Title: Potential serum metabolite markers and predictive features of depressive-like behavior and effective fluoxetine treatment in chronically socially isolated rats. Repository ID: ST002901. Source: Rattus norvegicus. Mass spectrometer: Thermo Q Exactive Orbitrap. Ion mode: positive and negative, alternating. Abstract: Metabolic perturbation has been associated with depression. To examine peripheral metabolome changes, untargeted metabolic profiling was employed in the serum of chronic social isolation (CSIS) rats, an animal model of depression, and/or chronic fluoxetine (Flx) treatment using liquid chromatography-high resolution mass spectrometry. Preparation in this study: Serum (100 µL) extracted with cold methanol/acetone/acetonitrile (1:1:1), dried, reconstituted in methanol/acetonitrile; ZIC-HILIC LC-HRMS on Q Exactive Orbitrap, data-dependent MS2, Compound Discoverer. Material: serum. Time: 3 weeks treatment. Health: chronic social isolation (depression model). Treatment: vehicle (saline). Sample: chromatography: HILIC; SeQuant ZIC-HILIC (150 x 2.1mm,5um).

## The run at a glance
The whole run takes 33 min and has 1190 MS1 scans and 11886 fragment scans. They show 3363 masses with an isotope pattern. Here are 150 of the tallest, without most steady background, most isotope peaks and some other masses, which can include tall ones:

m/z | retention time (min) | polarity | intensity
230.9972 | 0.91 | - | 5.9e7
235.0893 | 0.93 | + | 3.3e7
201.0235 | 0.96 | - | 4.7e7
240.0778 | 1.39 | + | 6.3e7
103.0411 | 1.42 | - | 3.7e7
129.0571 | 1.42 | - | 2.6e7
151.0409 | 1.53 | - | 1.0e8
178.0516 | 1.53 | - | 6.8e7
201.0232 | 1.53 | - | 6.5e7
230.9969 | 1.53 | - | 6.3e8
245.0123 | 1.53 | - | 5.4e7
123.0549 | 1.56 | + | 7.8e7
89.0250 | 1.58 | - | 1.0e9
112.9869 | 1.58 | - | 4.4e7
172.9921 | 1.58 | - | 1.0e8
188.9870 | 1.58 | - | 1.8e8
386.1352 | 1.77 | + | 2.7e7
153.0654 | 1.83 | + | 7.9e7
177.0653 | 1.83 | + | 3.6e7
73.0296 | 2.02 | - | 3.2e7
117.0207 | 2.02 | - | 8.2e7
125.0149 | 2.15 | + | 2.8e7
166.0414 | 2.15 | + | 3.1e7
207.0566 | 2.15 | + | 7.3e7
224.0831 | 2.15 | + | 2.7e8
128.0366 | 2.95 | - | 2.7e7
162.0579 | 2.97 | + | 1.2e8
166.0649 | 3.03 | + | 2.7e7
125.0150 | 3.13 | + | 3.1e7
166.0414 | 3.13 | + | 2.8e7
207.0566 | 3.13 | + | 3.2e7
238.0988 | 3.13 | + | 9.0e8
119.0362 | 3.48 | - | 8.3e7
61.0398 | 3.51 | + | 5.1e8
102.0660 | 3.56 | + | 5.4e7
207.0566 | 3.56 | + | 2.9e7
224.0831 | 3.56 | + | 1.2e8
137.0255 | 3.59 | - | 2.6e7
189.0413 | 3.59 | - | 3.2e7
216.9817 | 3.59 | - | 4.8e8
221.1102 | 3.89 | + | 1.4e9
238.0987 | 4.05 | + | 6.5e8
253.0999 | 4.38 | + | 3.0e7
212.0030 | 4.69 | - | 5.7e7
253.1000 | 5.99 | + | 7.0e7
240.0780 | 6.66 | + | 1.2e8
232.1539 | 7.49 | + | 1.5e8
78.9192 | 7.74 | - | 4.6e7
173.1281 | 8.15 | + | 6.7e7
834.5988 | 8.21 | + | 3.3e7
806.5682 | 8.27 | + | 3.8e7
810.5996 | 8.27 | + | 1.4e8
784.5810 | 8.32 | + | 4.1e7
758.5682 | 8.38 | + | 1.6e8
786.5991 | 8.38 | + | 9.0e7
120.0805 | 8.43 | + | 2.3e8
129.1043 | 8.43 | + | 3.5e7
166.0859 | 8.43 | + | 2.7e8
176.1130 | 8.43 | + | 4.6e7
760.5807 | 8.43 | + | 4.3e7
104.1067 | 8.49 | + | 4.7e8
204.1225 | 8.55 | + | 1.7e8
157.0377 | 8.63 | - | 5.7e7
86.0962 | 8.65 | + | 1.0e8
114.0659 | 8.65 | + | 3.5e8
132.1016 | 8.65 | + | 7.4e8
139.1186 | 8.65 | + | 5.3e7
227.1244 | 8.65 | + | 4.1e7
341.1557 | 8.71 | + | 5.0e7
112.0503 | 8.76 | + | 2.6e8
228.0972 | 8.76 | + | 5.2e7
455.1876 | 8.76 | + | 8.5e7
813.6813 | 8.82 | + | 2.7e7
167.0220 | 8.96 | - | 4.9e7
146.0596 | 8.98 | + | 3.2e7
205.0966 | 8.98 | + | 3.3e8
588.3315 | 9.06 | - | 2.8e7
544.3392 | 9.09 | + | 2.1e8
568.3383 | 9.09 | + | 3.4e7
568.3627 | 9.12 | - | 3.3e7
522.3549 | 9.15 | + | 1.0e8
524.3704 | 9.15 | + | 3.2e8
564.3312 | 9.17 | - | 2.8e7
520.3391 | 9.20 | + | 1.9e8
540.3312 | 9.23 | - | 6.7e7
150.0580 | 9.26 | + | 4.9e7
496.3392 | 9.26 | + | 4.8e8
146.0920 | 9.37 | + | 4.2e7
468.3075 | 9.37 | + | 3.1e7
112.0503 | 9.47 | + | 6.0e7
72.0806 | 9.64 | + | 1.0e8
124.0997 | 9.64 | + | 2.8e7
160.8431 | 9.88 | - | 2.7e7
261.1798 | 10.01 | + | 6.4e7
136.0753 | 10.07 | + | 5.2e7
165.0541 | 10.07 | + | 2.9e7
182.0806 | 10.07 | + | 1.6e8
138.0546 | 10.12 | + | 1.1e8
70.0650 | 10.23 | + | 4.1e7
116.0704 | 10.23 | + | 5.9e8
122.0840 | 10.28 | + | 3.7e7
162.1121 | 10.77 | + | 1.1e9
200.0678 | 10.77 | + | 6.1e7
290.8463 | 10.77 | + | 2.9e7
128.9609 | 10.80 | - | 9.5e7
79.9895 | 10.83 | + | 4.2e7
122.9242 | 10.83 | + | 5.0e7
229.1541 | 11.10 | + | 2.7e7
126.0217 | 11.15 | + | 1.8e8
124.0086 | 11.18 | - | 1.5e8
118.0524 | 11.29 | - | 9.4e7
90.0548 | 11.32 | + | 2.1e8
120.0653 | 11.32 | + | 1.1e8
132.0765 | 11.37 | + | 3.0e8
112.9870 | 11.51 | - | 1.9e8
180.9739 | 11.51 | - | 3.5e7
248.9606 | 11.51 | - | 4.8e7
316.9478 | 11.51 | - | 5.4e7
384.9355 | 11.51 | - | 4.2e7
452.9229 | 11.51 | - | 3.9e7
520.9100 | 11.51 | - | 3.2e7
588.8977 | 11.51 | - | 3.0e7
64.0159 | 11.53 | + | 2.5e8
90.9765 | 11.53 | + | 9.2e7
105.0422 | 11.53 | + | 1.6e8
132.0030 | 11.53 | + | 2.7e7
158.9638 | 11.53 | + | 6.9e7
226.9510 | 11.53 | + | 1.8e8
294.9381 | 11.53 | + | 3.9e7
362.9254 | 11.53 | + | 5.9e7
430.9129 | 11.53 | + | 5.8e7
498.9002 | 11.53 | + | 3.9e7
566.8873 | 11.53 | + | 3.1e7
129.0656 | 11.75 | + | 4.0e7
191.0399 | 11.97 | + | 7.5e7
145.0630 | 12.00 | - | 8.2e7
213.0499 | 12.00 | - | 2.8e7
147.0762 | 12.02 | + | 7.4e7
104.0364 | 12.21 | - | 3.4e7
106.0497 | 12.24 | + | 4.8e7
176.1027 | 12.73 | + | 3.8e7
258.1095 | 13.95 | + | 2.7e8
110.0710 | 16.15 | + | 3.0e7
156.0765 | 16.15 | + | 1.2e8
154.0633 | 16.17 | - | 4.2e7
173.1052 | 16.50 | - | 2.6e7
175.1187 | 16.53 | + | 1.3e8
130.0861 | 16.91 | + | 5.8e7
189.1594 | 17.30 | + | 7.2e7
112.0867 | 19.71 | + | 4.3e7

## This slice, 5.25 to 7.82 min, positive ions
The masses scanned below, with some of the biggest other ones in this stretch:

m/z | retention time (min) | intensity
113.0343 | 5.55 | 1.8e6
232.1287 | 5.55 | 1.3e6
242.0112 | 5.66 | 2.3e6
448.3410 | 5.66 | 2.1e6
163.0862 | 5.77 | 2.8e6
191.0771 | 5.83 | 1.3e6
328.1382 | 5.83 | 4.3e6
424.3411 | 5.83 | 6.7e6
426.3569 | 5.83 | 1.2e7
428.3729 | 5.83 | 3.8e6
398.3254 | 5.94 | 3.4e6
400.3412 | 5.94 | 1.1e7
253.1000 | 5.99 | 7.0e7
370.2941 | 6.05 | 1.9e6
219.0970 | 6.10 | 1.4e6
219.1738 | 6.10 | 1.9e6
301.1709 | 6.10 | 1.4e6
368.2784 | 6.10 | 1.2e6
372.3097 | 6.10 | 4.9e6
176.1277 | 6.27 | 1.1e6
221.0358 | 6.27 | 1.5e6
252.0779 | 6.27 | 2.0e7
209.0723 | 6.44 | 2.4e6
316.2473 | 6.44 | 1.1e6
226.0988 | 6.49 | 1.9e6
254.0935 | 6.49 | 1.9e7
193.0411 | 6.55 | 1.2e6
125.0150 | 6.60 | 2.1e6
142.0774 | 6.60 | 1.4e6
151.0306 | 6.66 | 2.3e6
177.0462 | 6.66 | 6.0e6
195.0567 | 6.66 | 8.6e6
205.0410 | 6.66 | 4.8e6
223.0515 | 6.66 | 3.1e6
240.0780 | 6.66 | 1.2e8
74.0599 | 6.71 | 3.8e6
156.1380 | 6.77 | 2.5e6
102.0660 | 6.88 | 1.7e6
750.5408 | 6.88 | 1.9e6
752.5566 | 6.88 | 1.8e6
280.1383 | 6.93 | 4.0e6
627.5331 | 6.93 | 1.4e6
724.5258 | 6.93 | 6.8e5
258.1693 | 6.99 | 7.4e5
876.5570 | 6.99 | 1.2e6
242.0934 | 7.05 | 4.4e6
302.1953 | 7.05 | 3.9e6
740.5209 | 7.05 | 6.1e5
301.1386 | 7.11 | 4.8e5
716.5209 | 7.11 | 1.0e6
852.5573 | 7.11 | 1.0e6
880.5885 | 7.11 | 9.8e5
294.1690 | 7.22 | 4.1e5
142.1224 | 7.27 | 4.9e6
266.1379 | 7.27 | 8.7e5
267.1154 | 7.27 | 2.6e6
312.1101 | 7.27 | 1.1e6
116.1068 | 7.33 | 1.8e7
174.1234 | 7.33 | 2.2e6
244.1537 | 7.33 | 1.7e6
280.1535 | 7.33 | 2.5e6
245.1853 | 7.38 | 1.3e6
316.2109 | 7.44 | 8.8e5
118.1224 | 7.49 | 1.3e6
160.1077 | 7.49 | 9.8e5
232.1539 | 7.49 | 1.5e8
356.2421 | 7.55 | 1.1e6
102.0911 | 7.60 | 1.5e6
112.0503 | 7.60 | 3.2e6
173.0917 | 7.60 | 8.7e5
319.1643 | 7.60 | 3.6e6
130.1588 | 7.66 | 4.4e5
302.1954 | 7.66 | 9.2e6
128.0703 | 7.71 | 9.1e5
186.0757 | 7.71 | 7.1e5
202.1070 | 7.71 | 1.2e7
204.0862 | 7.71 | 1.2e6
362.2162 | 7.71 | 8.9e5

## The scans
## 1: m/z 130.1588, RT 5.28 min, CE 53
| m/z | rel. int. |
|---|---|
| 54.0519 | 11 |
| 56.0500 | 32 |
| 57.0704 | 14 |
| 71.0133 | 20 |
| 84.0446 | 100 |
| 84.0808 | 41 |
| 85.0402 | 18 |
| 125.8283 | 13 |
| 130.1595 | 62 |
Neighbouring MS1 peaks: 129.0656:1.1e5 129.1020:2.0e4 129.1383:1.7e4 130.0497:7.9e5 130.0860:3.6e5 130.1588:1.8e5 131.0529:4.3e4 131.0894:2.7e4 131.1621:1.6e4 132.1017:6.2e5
Tentative composition C8H20N+. Much of the strong signal is not assigned to this ion. The spectrum may be mixed.

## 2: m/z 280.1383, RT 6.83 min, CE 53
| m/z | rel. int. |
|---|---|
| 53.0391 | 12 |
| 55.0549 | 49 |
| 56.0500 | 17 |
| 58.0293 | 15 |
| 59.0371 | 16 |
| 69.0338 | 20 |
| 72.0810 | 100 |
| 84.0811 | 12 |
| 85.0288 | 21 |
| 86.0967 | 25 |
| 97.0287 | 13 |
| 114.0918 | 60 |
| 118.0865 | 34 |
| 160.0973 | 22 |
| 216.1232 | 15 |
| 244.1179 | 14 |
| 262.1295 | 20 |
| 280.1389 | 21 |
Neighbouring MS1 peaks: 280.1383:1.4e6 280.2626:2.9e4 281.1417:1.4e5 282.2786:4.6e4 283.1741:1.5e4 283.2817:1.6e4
Peaks explained: 114.0918 C6H12NO+, 72.0810 C4H10N+, 55.0549 C4H7+. C11H22NO7+; most likely C11H21NO7 as [M+H]+. No structure assigned. (p = 0.88).
Ranked candidates for C11H21NO7 [M+H]+:
CC(C)C(NC1OC(CO)C(O)C(O)C1O)C(=O)O, p=15%
CC(C)C(NC(C=O)C(O)C(O)C(O)CO)C(=O)O, p=12%
Fructosyl valine, CC(C)C(NC1(CO)OC(CO)C(O)C1O)C(=O)O, p=4%
CC(C)C(N)C(=O)OC(C=O)C(O)C(O)C(O)CO, p=3%
other, p=66%

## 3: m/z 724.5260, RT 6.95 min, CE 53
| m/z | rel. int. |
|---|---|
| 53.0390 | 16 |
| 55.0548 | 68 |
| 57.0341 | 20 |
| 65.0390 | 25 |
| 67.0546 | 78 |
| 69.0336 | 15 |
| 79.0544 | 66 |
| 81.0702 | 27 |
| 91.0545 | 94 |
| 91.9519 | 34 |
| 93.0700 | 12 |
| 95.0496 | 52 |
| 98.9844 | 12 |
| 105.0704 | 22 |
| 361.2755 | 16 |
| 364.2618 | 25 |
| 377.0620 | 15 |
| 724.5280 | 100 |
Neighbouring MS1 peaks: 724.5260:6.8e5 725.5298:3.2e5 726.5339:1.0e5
The ion is C41H75NO7P+. (p = 0.96) Likely class: Glycerophospholipids.

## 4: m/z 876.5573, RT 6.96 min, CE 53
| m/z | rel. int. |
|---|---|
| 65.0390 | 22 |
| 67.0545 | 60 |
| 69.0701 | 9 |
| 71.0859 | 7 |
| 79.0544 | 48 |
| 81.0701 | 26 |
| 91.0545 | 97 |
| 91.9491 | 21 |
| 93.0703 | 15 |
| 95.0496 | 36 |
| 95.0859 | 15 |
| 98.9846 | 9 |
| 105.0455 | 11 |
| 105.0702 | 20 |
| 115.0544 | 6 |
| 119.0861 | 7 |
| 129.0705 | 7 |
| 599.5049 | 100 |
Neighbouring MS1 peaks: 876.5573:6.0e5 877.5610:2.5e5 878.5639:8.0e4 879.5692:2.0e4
PI 36:4, C45H79O13P, [M+NH4]+; phosphatidylinositol by its class-specific fragments. Only the total of carbons and double bonds is known.

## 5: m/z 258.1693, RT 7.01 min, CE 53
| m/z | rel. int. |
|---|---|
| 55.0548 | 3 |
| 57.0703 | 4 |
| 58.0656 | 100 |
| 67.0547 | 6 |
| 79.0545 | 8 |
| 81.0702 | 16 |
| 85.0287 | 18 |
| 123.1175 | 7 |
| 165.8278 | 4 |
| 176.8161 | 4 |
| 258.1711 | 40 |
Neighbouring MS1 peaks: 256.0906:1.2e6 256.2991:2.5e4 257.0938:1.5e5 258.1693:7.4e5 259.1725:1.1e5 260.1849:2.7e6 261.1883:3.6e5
The ion is C13H24NO4+. (p = 1.00)

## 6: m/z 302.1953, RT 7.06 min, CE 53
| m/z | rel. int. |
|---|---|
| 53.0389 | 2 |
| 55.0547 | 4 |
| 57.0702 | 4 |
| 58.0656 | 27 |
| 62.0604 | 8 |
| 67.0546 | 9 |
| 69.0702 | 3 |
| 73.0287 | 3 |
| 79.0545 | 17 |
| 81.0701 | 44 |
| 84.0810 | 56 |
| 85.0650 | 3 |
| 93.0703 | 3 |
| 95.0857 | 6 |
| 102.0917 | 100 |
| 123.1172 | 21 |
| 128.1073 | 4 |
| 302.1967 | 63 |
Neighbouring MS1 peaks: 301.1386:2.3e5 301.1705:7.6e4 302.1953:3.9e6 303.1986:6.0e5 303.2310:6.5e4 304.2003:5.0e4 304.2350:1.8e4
C15H28NO5+; most likely C15H27NO5 as [M+H]+. No structure assigned. (p = 0.78).
Ranked candidates for C15H27NO5 [M+H]+:
CC1(C)CC(OC(=O)CCC(=O)O)CC(C)(C)N1CCO, p=11%
CC1(C)CC(O)CC(C)(C)N1CCOC(=O)CCC(=O)O, p=4%
other, p=85%

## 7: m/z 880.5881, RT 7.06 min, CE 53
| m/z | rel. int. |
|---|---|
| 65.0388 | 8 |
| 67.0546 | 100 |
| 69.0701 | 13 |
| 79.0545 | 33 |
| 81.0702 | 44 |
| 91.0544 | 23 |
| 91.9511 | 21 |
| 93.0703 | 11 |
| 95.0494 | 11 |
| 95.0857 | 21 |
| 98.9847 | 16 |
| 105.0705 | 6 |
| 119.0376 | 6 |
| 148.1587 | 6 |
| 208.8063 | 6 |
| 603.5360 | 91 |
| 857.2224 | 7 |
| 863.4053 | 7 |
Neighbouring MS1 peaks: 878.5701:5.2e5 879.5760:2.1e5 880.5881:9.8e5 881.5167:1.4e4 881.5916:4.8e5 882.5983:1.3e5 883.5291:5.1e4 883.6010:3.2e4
Assigned ions: 603.5360 C39H71O4+, 67.0546 C5H7+. Fragments are those of a phosphatidylinositol. Mass fits PI 36:2, C45H83O13P, as [M+NH4]+. Only the total of carbons and double bonds is known.

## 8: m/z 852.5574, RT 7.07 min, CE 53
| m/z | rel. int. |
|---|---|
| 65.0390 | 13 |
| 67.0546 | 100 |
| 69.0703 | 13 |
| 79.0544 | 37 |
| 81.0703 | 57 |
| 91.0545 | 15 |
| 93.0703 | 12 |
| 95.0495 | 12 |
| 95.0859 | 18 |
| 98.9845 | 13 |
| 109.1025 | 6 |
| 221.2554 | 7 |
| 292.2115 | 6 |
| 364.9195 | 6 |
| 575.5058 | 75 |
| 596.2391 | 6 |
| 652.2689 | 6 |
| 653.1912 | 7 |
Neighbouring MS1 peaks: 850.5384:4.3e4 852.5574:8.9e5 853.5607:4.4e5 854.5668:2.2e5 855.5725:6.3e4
Fragments are those of a phosphatidylinositol. Mass fits PI 34:2, C43H79O13P, as [M+NH4]+. Sum composition; the individual chains are not resolved.

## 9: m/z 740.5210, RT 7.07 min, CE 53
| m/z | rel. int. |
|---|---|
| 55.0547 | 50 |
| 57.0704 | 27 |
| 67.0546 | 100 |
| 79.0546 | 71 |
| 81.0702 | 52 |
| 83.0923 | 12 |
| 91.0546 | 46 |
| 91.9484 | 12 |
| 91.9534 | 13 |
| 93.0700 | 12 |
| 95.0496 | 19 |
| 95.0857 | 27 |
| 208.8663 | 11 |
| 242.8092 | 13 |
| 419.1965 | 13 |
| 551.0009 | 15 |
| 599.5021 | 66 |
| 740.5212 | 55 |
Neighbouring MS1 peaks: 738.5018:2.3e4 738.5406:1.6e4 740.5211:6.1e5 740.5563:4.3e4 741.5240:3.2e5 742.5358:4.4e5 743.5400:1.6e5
Level 3: PE 36:4 | C41H74NO8P | [M+H]+.

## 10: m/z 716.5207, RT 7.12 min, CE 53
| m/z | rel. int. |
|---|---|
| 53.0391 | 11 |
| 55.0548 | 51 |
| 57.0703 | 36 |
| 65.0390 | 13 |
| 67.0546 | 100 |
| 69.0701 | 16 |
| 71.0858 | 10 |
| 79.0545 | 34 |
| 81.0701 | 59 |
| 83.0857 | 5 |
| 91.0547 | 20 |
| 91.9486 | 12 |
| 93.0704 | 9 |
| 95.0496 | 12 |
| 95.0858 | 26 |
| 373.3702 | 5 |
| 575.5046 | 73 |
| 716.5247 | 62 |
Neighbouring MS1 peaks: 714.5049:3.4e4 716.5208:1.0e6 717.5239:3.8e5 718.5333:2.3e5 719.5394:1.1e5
PE 34:2, C39H74NO8P, [M+H]+; phosphatidylethanolamine by its class-specific fragments.

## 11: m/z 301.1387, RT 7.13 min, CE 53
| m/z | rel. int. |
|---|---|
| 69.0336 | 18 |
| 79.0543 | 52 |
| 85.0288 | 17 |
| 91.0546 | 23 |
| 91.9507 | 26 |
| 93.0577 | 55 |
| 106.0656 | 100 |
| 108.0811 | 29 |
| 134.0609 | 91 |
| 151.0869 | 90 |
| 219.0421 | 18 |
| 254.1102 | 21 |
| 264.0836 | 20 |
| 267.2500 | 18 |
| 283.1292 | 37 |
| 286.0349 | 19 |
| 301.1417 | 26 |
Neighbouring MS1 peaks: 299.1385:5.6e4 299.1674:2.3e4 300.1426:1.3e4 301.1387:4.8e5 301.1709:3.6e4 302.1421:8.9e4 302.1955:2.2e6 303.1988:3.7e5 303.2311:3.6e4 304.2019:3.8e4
Fragment formulas: 151.0869 C8H11N2O+, 134.0609 C8H8NO+, 106.0656 C7H8N+. Tentative composition C13H21N2O6+. (p = 0.71)

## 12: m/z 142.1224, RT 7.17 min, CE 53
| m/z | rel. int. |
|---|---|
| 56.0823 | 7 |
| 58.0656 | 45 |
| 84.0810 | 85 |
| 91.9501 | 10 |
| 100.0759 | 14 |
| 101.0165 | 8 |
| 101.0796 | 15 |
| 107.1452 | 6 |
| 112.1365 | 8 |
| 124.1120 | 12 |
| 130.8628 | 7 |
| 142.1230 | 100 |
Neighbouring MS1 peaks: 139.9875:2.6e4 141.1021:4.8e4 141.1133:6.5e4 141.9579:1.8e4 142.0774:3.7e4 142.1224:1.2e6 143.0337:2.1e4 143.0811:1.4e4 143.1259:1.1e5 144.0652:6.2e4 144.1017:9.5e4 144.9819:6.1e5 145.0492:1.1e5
Peaks explained: 124.1120 C8H14N+, 100.0759 C5H10NO+, 84.0810 C5H10N+, 58.0656 C3H8N+. The ion is C8H16NO+. (p = 1.00)

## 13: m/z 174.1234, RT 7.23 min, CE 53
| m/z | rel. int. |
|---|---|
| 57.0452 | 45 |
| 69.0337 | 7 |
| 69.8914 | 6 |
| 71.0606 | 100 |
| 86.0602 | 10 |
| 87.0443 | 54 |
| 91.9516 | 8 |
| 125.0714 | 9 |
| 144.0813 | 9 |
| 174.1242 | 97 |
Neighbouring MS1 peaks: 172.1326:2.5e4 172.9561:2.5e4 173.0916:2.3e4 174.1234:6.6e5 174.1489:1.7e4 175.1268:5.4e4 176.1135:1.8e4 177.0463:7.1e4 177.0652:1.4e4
C7H16N3O2+; most likely C7H15N3O2 as [M+H]+. No structure assigned. (p = 0.95). Likely class: Carboxylic acids and derivatives.
Ranked candidates for C7H15N3O2 [M+H]+:
CN=C(NC)NCCCC(=O)O (in silico), p=21%
other, p=79%

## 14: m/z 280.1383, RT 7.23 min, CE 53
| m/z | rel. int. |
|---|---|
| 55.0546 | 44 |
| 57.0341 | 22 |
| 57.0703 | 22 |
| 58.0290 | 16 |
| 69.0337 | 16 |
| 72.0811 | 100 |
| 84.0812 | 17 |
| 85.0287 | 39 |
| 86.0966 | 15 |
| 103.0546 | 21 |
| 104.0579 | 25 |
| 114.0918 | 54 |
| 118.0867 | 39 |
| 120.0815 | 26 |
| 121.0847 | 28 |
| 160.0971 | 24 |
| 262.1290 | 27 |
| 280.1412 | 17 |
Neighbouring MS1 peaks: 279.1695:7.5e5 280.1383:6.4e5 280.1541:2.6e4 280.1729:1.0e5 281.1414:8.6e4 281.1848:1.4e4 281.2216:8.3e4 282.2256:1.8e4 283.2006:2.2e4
C11H22NO7+; most likely C11H21NO7 as [M+H]+. No structure assigned. (p = 0.86).
Ranked candidates for C11H21NO7 [M+H]+:
CC(C)C(NC1OC(CO)C(O)C(O)C1O)C(=O)O, p=15%
CC(C)C(NC(C=O)C(O)C(O)C(O)CO)C(=O)O, p=12%
Fructosyl valine, CC(C)C(NC1(CO)OC(CO)C(O)C1O)C(=O)O, p=4%
CC(C)C(N)C(=O)OC(C=O)C(O)C(O)C(O)CO, p=3%
other, p=66%

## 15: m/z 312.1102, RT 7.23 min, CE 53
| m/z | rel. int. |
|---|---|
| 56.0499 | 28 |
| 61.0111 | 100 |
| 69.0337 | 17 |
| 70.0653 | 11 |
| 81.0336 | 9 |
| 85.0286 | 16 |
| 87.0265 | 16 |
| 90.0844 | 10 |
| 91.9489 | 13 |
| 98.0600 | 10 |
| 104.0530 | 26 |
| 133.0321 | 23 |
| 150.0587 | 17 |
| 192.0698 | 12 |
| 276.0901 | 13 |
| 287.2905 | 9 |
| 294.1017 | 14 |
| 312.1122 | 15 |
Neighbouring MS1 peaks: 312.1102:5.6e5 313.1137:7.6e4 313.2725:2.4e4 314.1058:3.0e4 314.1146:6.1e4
C11H22NO7S+; most likely C11H21NO7S as [M+H]+. No structure assigned. (p = 0.96)

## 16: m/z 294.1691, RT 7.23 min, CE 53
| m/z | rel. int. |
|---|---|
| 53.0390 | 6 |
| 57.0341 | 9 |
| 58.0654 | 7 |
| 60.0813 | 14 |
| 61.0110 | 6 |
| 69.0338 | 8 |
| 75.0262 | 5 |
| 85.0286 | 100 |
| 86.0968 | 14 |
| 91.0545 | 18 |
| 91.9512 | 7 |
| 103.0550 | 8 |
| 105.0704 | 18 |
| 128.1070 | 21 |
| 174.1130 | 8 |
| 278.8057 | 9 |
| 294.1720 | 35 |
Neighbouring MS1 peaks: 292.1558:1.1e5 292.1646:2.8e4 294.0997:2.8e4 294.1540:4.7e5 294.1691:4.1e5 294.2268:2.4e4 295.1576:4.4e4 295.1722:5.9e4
The ion is C16H24NO4+. This scan alone may not settle the call. (p = 0.97) The spectrum may be mixed.

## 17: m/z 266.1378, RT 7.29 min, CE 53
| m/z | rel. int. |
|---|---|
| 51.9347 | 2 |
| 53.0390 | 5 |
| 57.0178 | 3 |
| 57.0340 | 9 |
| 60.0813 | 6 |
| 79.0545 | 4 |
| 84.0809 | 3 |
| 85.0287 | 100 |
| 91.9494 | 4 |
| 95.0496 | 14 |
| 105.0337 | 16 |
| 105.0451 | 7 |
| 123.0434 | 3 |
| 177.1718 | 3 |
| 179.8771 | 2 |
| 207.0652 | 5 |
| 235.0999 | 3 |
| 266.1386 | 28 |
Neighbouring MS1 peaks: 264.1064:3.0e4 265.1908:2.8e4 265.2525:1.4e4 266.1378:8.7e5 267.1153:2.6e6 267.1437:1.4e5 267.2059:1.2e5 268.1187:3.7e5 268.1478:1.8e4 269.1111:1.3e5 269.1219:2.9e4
The ion is C14H20NO4+. (p = 1.00)

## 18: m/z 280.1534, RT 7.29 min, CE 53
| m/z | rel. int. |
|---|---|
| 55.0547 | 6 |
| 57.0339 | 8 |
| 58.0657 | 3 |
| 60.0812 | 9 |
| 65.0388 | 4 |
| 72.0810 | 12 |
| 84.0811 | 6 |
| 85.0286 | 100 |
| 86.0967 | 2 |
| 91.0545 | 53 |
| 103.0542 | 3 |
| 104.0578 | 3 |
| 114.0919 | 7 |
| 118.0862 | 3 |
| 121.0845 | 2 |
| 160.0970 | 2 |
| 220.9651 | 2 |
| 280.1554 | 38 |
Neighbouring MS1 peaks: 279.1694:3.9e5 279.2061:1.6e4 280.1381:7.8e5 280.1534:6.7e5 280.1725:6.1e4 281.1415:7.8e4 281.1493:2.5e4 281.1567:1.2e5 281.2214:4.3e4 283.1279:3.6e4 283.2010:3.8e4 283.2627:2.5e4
The ion is C15H22NO4+. (p = 1.00) Likely class: Fatty Acyls.

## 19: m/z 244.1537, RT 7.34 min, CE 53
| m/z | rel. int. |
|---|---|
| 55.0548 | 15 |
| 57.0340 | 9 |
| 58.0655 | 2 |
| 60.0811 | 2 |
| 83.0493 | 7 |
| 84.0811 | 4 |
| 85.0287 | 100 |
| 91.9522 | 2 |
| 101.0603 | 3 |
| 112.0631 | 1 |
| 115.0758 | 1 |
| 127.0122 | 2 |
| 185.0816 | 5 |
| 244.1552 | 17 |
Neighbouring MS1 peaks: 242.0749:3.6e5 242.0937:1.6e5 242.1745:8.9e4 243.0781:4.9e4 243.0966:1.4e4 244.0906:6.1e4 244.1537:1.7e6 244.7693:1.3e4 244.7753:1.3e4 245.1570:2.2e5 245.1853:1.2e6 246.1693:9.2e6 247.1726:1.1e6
C12H22NO4, seen as [M]+: CAR 5:1. (acylcarnitine)

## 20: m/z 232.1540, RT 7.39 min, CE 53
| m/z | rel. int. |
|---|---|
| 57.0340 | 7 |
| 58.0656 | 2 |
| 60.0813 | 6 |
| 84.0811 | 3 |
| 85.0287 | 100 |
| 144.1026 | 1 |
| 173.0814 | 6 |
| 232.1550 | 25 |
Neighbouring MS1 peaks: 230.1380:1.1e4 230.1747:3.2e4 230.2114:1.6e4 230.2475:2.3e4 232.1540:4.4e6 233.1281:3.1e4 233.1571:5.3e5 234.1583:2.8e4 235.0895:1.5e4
Fragment formulas: 173.0814 C8H13O4+, 85.0287 C4H5O2+, 60.0813 C3H10N+, 57.0340 C3H5O+. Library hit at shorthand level: CAR 4:0 | C11H22NO4 | [M]+. Belongs to acylcarnitine.

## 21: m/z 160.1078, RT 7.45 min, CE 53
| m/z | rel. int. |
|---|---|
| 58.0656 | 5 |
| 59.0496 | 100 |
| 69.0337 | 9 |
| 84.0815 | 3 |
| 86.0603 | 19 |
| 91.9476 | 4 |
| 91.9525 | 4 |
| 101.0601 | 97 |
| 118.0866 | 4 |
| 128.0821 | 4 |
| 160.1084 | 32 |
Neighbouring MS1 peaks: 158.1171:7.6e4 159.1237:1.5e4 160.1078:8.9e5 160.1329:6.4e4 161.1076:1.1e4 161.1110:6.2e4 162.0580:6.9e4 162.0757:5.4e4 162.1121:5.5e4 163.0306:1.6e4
C6H14N3O2+; most likely C6H13N3O2 as [M+H]+. No structure assigned. (p = 1.00). Likely class: Carboxylic acids and derivatives.
Ranked candidates for C6H13N3O2 [M+H]+:
Guanidinobutyric acid methyl ester, COC(=O)CCCNC(=N)N, p=49%
other, p=51%

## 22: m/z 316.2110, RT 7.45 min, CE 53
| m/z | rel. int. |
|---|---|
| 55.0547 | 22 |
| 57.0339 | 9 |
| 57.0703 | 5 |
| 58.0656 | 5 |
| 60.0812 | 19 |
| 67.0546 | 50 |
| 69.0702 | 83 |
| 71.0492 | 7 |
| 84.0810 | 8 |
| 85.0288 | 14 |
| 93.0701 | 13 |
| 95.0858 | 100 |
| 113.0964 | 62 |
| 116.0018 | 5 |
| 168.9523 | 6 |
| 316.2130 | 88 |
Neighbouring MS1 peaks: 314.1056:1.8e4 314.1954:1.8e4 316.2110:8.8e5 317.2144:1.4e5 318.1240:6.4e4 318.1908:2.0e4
The ion is C16H30NO5+. (p = 0.99)

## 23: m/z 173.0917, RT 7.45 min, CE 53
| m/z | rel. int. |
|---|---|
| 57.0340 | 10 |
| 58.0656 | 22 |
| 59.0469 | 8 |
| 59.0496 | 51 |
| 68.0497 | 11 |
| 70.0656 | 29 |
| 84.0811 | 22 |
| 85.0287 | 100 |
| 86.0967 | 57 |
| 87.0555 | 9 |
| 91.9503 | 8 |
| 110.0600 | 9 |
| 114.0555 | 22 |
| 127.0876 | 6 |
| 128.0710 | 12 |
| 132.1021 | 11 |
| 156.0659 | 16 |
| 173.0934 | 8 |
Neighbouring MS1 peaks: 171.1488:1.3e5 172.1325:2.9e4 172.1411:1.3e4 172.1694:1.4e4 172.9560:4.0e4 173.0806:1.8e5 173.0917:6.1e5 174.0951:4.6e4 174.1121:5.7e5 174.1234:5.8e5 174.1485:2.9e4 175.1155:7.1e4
The ion is C7H13N2O3+. (p = 0.97).
Ranked candidates for C7H12N2O3 [M+H]+:
prop-2-enyl (2S)-2,4-diamino-4-oxobutanoate, C=CCOC(=O)C(N)CC(N)=O, p=53%
4-amino-4-oxo-2-(prop-2-enylamino)butanoic acid, C=CCNC(CC(N)=O)C(=O)O, p=4%
other, p=43%

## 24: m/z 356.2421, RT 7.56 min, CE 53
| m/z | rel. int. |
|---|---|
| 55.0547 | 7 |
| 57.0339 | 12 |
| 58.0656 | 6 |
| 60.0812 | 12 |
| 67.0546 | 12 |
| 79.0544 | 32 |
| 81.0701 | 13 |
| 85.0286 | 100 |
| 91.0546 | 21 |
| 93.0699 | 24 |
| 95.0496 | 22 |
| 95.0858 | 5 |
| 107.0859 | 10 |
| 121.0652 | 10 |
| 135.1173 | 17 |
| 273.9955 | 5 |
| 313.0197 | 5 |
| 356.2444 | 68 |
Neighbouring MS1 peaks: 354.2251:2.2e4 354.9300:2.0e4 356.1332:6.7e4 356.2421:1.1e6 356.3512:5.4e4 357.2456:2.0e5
Fragments are those of a acylcarnitine. Mass fits CAR 12:2;O, C19H33NO5, as [M+H]+.

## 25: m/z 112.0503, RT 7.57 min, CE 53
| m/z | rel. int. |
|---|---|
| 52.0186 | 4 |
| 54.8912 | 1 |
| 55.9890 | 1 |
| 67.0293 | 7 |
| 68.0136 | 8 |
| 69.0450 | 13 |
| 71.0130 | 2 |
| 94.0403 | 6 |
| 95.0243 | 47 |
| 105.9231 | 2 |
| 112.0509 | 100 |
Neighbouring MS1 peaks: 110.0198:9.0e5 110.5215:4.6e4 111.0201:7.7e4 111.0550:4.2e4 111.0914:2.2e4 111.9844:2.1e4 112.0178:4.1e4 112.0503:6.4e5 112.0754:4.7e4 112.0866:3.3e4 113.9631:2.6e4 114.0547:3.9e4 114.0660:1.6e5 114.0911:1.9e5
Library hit: Cytosine; C4H5N3O; [M+H]+; Nc1ccnc(=O)[nH]1. A positional isomer or stereoisomer could give the same spectrum. Belongs to Organoheterocyclic compounds > Diazines.

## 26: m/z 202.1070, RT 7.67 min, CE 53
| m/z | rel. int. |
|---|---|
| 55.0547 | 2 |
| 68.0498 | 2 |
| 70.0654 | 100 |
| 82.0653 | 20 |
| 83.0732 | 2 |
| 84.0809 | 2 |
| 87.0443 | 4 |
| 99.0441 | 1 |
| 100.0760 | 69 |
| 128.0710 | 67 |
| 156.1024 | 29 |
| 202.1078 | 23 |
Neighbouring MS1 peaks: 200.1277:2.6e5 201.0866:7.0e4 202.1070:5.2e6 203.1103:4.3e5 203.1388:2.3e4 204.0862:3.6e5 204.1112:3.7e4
Fragments: 156.1024 C8H14NO2+, 128.0710 C6H10NO2+, 100.0760 C5H10NO+, 70.0654 C4H8N+. The ion is C9H16NO4+. (p = 1.00) Likely class: Carboxylic acids and derivatives.

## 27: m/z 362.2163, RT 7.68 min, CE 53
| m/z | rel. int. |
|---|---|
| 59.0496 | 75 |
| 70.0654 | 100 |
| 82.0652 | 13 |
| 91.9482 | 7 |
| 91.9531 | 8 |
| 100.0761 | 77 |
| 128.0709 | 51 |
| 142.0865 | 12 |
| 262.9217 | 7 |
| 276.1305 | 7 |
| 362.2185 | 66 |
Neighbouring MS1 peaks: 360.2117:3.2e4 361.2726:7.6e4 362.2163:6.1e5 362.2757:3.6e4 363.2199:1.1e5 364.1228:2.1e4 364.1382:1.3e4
The ion is best explained as C17H32NO7+.

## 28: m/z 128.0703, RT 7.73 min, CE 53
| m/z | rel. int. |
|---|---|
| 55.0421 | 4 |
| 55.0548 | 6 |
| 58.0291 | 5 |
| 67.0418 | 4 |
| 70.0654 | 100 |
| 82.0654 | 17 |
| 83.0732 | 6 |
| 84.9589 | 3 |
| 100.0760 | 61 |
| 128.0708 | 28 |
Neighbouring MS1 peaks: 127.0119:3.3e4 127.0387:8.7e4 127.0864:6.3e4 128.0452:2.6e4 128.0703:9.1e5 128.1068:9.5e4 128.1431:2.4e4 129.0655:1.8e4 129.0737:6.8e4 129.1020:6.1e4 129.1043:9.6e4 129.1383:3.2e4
Comes out with scan 26, whose fragments include this mass, so it may be a piece broken off in the ion source. Going by this scan only: Fragments: 100.0760 C5H10NO+, 82.0654 C5H8N+, 70.0654 C4H8N+. The ion is C6H10NO2+. May be an in-source fragment. (p = 0.99)

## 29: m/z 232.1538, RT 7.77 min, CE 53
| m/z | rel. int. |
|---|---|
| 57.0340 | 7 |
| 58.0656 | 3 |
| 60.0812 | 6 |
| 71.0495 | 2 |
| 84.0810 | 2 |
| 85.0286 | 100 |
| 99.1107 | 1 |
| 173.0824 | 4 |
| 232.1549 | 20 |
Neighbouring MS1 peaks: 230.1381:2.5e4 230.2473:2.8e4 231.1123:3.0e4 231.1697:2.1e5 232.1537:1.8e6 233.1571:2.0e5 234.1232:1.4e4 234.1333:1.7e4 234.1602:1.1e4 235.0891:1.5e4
C11H22NO4, seen as [M]+: CAR 4:0. The spectrum gives chain length, not branching or attachment site. (acylcarnitine)

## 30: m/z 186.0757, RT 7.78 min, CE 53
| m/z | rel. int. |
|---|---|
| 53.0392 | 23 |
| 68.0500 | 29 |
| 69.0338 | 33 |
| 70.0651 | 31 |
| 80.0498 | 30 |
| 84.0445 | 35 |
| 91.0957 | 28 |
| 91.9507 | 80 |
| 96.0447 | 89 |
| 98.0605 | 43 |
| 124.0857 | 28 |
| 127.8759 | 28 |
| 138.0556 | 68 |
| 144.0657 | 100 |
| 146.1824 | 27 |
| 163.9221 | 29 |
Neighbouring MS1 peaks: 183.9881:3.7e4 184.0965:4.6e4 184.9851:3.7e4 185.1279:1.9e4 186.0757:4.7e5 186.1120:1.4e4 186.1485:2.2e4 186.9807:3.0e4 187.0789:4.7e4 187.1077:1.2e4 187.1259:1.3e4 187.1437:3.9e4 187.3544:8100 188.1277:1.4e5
The ion is C8H12NO4+. (p = 0.99).
Ranked candidates for C8H11NO4 [M+H]+:
O=C1CC2OC(=CCO)C(CO)N12, p=10%
other, p=90%

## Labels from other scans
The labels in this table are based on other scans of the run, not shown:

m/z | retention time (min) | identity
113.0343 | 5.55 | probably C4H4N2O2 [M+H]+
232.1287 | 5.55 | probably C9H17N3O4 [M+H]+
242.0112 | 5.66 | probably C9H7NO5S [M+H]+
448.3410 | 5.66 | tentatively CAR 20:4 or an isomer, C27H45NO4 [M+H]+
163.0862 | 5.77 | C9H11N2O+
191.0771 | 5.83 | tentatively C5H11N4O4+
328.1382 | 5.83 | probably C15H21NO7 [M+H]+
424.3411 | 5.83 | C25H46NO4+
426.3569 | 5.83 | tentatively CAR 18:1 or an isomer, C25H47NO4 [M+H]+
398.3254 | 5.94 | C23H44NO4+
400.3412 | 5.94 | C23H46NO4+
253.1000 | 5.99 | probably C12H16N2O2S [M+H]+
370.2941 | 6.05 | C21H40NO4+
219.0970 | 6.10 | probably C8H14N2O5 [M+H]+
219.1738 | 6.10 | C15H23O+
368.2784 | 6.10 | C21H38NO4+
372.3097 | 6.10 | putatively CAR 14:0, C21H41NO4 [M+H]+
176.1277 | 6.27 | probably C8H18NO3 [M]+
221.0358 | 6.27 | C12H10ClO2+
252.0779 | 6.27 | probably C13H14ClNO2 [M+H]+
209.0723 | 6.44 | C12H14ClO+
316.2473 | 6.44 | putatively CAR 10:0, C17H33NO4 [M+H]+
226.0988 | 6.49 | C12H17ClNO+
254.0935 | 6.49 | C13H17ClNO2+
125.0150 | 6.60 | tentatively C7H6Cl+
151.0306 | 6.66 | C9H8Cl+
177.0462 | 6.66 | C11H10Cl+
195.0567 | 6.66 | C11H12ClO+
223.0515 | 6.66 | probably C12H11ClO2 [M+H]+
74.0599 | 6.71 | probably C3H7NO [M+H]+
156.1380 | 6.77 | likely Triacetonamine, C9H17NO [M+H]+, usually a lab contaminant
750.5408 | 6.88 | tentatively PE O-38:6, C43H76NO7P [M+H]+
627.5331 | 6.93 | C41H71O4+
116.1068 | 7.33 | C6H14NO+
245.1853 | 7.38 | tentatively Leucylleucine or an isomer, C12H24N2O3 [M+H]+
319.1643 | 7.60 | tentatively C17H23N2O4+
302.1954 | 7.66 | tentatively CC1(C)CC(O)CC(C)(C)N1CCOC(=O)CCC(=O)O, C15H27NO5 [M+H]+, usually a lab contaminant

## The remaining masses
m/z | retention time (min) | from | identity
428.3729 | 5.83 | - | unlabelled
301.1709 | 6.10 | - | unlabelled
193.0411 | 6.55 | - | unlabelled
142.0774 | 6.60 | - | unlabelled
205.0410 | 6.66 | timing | probably [M+H-H2O]+ of the molecule that gives 223.0515 (C12H11ClO2)
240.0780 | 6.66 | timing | probably [M+NH4]+ of the molecule that gives 223.0515 (C12H11ClO2)
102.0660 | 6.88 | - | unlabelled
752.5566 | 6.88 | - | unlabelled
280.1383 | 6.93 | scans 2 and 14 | probably C11H21NO7 [M+H]+
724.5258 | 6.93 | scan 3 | C41H75NO7P+
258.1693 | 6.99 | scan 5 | C13H24NO4+
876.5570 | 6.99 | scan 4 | PI 36:4, C45H79O13P [M+NH4]+
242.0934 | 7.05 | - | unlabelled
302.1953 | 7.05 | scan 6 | probably C15H27NO5 [M+H]+
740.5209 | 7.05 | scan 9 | PE 36:4, C41H74NO8P [M+H]+
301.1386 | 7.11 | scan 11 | tentatively C13H21N2O6+
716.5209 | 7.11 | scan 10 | PE 34:2, C39H74NO8P [M+H]+
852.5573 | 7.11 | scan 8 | PI 34:2, C43H79O13P [M+NH4]+
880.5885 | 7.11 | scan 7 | PI 36:2, C45H83O13P [M+NH4]+
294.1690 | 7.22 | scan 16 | probably C16H24NO4+ (the spectrum may be mixed)
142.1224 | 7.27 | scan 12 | C8H16NO+
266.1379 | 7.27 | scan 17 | C14H20NO4+
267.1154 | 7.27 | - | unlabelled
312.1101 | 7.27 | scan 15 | probably C11H21NO7S [M+H]+
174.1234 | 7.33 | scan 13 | probably C7H15N3O2 [M+H]+
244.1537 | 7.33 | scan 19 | putatively CAR 5:1, C12H22NO4 [M]+
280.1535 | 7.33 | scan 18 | C15H22NO4+
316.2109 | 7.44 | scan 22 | C16H30NO5+
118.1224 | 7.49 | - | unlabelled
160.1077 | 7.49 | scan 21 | probably C6H13N3O2 [M+H]+
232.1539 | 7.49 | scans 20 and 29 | putatively CAR 4:0, C11H22NO4 [M]+
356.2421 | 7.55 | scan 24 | CAR 12:2;O, C19H33NO5 [M+H]+
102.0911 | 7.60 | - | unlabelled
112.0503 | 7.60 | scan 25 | putatively Cytosine, C4H5N3O [M+H]+
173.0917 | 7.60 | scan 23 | C7H13N2O3+
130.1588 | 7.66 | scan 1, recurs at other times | tentatively C8H20N+ (the spectrum may be mixed) (perhaps background, or a peak's tail)
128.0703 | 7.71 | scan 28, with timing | C6H10NO2+, probably an in-source fragment of the molecule that gives 202.1070 (C9H16NO4+)
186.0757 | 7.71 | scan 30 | C8H12NO4+
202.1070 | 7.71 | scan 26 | C9H16NO4+
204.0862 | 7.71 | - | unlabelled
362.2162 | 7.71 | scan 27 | C17H32NO7+

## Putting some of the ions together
- At 6.66 min, 3 masses probably come from one molecule, C12H11ClO2: 223.0515 [M+H]+, 240.0780 [M+NH4]+ and 205.0410 [M+H-H2O]+.